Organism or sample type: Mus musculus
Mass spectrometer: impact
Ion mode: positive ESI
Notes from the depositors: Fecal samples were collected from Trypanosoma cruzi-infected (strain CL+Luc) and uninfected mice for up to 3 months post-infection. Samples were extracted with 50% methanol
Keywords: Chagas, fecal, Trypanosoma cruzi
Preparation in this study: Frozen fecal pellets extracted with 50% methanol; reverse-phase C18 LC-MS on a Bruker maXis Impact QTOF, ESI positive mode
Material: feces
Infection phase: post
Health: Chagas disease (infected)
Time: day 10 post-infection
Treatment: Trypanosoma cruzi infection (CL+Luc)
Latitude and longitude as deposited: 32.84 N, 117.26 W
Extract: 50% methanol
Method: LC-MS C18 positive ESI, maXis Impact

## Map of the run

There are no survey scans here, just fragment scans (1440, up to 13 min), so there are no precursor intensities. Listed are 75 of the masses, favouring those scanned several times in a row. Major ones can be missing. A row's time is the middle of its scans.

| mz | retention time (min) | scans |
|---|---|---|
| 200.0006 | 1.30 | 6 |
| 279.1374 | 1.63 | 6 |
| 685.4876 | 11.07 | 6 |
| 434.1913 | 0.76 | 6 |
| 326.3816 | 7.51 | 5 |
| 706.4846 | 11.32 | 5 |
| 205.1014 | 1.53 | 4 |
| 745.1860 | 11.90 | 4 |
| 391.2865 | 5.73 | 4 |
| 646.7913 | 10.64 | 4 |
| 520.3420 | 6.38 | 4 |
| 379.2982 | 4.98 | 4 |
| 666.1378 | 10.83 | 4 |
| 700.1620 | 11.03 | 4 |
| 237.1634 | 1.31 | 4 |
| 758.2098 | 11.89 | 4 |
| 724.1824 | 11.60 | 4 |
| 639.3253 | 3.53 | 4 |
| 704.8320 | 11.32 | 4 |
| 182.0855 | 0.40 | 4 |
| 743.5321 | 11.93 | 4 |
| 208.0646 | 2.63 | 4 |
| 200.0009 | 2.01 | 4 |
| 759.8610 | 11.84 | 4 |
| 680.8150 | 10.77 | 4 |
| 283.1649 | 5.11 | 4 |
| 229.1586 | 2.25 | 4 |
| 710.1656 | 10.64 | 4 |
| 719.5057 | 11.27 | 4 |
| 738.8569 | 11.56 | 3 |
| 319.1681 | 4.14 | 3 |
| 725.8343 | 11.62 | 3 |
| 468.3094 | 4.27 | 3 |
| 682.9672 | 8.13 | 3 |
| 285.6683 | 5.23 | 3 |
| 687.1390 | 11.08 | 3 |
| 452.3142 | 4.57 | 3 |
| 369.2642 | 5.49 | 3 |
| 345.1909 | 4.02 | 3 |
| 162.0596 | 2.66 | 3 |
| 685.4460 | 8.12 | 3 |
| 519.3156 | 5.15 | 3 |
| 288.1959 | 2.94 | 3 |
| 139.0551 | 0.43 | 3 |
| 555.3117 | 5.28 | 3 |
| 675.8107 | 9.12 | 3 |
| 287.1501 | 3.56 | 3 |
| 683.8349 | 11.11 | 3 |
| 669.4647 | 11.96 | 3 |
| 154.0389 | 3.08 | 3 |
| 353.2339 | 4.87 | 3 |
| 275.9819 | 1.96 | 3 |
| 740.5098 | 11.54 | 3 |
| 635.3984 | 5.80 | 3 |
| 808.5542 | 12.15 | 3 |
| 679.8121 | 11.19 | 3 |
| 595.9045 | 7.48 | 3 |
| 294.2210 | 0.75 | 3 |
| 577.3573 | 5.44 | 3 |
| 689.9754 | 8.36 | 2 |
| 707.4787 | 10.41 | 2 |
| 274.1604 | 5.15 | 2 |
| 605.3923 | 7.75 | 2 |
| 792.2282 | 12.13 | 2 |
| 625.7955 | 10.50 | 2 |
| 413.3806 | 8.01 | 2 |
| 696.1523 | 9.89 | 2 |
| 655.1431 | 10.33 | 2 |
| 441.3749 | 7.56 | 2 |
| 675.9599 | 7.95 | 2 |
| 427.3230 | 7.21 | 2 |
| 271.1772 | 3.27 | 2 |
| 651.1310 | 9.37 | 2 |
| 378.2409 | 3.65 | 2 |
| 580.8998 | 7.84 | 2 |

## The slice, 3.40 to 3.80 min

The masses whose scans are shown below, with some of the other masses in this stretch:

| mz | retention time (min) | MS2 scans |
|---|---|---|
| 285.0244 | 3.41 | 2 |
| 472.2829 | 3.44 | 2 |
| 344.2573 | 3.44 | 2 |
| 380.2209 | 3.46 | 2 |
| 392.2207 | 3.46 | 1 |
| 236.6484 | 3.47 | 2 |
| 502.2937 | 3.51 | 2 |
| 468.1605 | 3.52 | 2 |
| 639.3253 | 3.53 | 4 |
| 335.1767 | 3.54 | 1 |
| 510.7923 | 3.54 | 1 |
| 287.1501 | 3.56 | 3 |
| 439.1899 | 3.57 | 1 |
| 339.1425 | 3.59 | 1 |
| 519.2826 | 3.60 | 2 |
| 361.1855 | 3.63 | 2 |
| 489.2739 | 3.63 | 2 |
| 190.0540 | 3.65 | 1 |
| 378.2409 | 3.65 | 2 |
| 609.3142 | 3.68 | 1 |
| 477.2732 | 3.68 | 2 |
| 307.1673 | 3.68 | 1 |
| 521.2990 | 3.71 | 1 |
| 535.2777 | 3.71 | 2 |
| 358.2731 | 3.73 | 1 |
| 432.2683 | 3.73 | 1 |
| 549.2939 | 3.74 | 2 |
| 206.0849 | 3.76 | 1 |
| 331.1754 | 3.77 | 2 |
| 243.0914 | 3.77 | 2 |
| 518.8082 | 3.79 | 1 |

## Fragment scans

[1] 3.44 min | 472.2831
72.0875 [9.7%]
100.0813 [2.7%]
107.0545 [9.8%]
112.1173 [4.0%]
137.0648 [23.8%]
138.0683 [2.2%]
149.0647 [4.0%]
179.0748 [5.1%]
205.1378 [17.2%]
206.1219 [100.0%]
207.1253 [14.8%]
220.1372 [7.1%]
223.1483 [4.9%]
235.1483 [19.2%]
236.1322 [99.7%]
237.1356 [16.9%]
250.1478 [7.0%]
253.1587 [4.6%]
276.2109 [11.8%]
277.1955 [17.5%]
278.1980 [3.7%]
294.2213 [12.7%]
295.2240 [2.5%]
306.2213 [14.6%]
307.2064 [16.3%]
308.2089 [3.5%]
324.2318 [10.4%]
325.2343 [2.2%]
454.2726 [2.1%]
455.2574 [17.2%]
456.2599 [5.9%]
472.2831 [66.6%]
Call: Best ion formula, uncertain: C26H38N3O5+. Confidence 0.64.
Peak assignments:
223.1483: C17H19+
235.1483: C18H19+
277.1955: C21H25+
455.2574: C26H35N2O5+ (NH3 lost)
472.2831: C26H38N3O5+ precursor
Possible structures for C26H37N3O5 [M+H]+ (probability):
COc1cc(CCC(=O)NCCCN(CCCCN)C(=O)CCc2ccc(O)cc2)ccc1O (in silico): 7%
COc1cc(CCC(=O)NCCCCNCCCNC(=O)CCc2ccc(O)cc2)ccc1O (in silico): 3%
none of these: 90%

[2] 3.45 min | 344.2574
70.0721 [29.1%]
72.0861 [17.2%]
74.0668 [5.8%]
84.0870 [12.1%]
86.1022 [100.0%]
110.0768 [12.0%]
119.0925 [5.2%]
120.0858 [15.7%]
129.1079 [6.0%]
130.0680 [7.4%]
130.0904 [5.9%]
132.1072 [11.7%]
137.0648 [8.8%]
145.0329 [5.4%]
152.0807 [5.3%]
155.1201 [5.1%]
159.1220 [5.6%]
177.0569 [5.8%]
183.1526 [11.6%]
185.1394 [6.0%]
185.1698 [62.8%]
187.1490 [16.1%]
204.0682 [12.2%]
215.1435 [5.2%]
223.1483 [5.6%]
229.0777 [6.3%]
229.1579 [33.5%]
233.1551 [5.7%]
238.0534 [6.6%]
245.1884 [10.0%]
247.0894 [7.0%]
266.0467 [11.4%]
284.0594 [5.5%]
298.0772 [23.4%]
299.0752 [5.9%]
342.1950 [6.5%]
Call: Best ion formula, uncertain: C17H34N3O4+. A better scan would help confirm this. Some main peaks are unassigned, so the spectrum may be mixed.

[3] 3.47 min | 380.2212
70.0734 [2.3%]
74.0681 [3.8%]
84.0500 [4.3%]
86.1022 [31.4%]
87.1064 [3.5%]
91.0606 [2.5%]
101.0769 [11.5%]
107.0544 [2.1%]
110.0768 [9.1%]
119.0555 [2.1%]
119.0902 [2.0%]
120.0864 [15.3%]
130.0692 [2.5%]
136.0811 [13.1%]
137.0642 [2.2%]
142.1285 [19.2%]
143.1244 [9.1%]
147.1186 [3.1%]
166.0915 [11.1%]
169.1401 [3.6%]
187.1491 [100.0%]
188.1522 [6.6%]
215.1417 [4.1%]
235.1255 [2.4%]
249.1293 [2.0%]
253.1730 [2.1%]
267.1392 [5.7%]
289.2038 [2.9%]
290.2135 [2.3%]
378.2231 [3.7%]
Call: Ion C19H30N3O5+, likely [M+H]+ of C19H29N3O5; structure open.

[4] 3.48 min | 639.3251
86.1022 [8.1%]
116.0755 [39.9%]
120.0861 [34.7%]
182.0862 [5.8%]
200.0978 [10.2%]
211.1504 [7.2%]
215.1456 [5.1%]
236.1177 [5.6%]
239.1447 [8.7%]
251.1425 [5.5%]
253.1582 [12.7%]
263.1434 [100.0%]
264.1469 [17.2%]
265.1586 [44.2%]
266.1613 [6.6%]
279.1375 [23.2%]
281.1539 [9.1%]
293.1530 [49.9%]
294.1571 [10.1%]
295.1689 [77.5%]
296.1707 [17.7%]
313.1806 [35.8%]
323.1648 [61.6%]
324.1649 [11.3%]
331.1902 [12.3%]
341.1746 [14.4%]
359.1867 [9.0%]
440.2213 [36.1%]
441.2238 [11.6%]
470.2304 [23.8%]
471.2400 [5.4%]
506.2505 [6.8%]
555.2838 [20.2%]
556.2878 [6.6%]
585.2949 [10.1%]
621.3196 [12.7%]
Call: Best ion formula, uncertain: C30H47N4O11+. Confidence 0.64.
Peak assignments:
211.1504: C16H19+
215.1456: C15H19O+
239.1447: C17H19O+
263.1434: C19H19O+
324.1649: C13H26NO8+
506.2505: C25H36N3O8+
585.2949: C30H41N4O8+ (3 H2O lost)
621.3196: C30H45N4O10+ (H2O lost)
Possible structures for C30H46N4O11 [M+H]+ (probability):
CC(C)CC(NC(=O)C(NCC(=O)C(O)C(O)C(O)CO)C(C)O)C(=O)NC(Cc1ccccc1)C(=O)N1CCCC1C(=O)O (in silico): 14%
none of these: 86%

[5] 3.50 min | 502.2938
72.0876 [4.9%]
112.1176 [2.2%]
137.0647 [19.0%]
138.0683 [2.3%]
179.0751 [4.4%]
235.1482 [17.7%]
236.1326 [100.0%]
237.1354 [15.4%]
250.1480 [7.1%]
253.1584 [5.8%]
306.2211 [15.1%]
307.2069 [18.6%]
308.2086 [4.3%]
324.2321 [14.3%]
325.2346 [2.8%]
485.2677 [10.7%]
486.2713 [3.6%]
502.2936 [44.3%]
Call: Best ion formula, uncertain: C27H40N3O6+. Confidence 0.60.
Peak assignments:
235.1482: C18H19+
307.2069: C22H27O+
485.2677: C27H37N2O6+ (NH3 lost)
502.2936: C27H40N3O6+ precursor
Possible structures for C27H39N3O6 [M+H]+ (probability):
COc1cc(CCC(=O)NCCCN(CCCCN)C(=O)CCc2ccc(O)c(OC)c2)ccc1O (in silico): 9%
COc1cc(CCC(=O)NCCCCNCCCNC(=O)CCc2ccc(O)c(OC)c2)ccc1O (in silico): 4%
none of these: 87%

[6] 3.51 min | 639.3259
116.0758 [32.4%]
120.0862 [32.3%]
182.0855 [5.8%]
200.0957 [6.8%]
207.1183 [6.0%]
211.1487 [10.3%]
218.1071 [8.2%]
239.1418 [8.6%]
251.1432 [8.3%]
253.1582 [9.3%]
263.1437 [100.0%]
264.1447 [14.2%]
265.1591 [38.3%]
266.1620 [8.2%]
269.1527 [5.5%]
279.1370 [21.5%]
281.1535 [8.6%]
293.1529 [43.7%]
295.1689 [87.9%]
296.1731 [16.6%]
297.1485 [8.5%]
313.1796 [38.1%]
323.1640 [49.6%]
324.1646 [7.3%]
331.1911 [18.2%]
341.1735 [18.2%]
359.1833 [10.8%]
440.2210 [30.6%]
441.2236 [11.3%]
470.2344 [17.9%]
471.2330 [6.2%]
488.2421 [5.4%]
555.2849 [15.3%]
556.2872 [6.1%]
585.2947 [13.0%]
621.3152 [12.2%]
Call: Best ion formula, uncertain: C30H47N4O11+. Confidence 0.64.
Peak assignments:
207.1183: C16H15+
211.1487: C16H19+
239.1418: C12H19N2O3+
263.1437: C19H19O+
265.1591: C19H21O+
279.1370: C14H19N2O4+
341.1735: C16H25N2O6+
359.1833: C16H27N2O7+
470.2344: C18H36N3O11+
488.2421: C25H34N3O7+
585.2947: C30H41N4O8+ (3 H2O lost)
621.3152: C30H45N4O10+ (H2O lost)
Possible structures for C30H46N4O11 [M+H]+ (probability):
CC(C)CC(NC(=O)C(NCC(=O)C(O)C(O)C(O)CO)C(C)O)C(=O)NC(Cc1ccccc1)C(=O)N1CCCC1C(=O)O (in silico): 14%
none of these: 86%

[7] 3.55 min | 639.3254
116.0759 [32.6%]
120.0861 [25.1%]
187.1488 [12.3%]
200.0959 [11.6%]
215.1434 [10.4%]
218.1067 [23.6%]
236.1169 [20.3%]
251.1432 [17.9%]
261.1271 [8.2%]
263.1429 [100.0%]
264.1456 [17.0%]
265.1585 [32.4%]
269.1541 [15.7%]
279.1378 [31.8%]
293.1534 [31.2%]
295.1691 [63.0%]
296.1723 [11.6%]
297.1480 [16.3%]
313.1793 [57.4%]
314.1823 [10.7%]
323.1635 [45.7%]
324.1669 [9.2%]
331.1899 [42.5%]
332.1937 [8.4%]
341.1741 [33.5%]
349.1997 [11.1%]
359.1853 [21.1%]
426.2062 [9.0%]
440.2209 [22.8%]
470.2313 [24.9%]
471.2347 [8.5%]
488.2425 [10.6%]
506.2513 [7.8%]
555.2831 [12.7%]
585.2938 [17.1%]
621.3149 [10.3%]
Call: Best ion formula, uncertain: C30H47N4O11+. Confidence 0.64.
Peak assignments:
187.1488: C14H19+
215.1434: C15H19O+
269.1541: C18H21O2+
488.2425: C25H34N3O7+
506.2513: C25H36N3O8+
585.2938: C30H41N4O8+ (3 H2O lost)
621.3149: C30H45N4O10+ (H2O lost)
Possible structures for C30H46N4O11 [M+H]+ (probability):
CC(C)CC(NC(=O)C(NCC(=O)C(O)C(O)C(O)CO)C(C)O)C(=O)NC(Cc1ccccc1)C(=O)N1CCCC1C(=O)O (in silico): 14%
none of these: 86%

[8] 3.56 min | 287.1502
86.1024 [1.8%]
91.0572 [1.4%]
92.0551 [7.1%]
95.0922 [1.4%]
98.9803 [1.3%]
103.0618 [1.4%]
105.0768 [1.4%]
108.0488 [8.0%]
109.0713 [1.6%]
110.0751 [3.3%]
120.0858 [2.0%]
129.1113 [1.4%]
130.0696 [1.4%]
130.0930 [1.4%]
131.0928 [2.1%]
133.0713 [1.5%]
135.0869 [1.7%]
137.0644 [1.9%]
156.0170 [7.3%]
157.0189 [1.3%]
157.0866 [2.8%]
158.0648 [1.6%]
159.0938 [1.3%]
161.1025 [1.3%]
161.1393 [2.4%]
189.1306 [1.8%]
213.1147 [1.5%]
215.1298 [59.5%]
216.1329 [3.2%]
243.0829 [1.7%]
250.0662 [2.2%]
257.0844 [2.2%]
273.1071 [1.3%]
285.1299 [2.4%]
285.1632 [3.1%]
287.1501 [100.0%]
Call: Ion C12H24NaO6+, likely [M+Na]+ of C12H24O6; structure open. Confidence 0.81. Likely class: Carboxylic acids and derivatives. A better scan would help confirm this.
Peak assignments:
157.0866: C8H13O3+
215.1298: C11H19O4+
287.1501: C12H24NaO6+ precursor
Possible structures for C12H24O6 [M+Na]+ (probability):
3-[2-[2-(2-propoxyethoxy)ethoxy]ethoxy]propanoic acid, CCCOCCOCCOCCOCCC(=O)O: 39%
none of these: 61%

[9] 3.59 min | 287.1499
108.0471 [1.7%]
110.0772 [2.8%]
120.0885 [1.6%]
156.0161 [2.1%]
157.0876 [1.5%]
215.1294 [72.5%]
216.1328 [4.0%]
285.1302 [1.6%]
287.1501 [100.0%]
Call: Ion C12H24NaO6+, likely [M+Na]+ of C12H24O6; structure open. Confidence 0.80. Likely class: Carboxylic acids and derivatives. A better scan would help confirm this.
Peak assignments:
215.1294: C11H19O4+
287.1501: C12H24NaO6+ precursor
Possible structures for C12H24O6 [M+Na]+ (probability):
3-[2-[2-(2-propoxyethoxy)ethoxy]ethoxy]propanoic acid, CCCOCCOCCOCCOCCC(=O)O: 35%
none of these: 65%

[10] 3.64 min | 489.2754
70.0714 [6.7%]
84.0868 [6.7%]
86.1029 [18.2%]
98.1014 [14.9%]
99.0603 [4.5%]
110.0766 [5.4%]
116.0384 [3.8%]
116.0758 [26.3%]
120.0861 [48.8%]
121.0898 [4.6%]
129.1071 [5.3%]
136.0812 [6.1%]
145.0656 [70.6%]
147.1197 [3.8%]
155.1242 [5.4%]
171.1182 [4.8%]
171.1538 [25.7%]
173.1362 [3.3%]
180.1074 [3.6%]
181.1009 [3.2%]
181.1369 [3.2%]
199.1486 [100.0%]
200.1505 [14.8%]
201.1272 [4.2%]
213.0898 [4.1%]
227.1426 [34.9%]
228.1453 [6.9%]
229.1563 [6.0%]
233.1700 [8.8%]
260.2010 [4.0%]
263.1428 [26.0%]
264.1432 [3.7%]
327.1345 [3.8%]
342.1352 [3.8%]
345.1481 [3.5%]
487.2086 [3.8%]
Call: Best ion formula, uncertain: C25H37N4O6+. Confidence 0.64.
Peak assignments:
145.0656: C10H9O+
171.1182: C13H15+
199.1486: C15H19+
213.0898: C9H13N2O4+
229.1563: C11H21N2O3+

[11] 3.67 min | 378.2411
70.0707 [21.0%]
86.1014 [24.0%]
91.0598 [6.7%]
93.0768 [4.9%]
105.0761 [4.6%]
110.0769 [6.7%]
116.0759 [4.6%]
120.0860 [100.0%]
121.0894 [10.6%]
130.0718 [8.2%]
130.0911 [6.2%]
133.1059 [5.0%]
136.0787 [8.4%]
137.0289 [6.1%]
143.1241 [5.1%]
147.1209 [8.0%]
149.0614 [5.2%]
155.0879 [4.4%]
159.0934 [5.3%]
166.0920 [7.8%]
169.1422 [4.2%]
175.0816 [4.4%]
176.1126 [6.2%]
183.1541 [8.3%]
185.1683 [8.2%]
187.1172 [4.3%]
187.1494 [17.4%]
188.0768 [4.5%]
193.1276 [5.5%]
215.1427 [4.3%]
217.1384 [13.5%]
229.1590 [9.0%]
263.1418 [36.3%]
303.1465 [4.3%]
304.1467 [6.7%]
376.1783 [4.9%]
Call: Best ion formula, uncertain: C20H32N3O4+. Some main peaks are unassigned, so the spectrum may be mixed.

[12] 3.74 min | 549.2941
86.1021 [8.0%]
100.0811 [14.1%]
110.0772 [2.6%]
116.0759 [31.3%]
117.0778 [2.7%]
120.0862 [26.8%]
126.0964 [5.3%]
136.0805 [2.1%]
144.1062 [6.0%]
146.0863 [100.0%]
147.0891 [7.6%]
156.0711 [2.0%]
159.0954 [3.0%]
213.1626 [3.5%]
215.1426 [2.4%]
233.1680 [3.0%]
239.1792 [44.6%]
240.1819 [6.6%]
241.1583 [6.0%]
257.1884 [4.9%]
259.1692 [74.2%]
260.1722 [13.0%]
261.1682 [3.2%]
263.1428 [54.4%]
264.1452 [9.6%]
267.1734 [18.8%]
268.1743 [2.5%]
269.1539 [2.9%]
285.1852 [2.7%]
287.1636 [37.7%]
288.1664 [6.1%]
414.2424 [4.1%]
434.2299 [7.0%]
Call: Best ion formula, uncertain: C27H41N4O8+. Confidence 0.63.
Peak assignments:
239.1792: C18H23+
257.1884: C13H25N2O3+
414.2424: C23H32N3O4+
434.2299: C22H32N3O6+

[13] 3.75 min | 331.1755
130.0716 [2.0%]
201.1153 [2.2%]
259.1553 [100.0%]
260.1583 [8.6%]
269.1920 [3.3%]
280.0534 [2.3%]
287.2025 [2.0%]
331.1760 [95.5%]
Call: Candidate ion formulas, none certain: C20H27O2S+ 0.28. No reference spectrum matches.

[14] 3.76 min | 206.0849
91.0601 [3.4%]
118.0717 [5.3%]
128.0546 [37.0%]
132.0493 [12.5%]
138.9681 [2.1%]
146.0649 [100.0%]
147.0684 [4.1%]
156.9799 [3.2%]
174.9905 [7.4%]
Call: Best ion formula, uncertain: C11H12NO3+. Some main peaks are unassigned, so the spectrum may be mixed.

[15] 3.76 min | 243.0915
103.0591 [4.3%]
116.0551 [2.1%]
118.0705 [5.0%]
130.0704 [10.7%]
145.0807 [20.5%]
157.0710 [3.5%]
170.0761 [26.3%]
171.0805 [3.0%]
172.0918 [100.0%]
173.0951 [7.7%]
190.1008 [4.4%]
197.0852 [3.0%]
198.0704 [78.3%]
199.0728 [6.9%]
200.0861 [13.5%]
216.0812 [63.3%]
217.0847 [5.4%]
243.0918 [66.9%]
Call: Neutral losses: HCN to 216.0812, HNCO to 200.0861, CH3NO to 198.0704. Candidate ion formulas, none certain: C9H15N4O2S+ 0.73. The first would be C9H14N4O2S as [M+H]+. Under C9H15N4O2S+: assigned product ions: 216.0812 C8H14N3O2S+, 200.0861 C8H14N3OS+, 198.0704 C8H12N3OS+, 172.0918 C7H14N3S+, 170.0761 C7H12N3S+, 145.0807 C6H13N2S+, 130.0704 C6H12NS+, 118.0705 C5H12NS+, 103.0591 C5H11S+. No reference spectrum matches.

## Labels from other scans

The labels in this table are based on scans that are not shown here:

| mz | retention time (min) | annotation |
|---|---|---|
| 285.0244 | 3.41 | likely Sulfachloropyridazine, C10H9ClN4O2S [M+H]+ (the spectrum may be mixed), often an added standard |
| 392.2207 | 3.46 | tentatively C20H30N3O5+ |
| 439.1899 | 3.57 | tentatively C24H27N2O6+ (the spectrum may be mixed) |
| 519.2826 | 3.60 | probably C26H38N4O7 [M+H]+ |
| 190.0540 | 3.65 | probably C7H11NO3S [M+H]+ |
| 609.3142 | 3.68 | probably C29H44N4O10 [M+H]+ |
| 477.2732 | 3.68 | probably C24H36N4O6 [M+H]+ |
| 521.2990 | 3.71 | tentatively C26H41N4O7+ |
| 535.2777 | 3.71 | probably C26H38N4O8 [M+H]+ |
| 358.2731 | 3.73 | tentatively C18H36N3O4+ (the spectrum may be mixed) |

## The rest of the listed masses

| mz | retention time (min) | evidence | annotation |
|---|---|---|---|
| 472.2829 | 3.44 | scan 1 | tentatively C26H38N3O5+ |
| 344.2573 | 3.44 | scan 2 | tentatively C17H34N3O4+ (the spectrum may be mixed) |
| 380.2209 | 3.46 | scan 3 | probably C19H29N3O5 [M+H]+ |
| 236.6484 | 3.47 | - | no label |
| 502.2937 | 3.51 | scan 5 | tentatively C27H40N3O6+ |
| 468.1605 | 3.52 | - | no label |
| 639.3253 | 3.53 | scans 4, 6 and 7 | tentatively C30H47N4O11+ |
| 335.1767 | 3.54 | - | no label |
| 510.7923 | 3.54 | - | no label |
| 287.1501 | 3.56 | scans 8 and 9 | probably C12H24O6 [M+Na]+ |
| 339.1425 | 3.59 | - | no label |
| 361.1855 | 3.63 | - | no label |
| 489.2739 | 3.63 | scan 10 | tentatively C25H37N4O6+ |
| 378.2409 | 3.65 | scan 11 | tentatively C20H32N3O4+ (the spectrum may be mixed) |
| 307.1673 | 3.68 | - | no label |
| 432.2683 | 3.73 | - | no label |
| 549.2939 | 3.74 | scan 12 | tentatively C27H41N4O8+ |
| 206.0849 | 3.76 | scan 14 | tentatively C11H12NO3+ (the spectrum may be mixed) |
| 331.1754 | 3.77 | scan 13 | no label |
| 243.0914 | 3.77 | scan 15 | no label |
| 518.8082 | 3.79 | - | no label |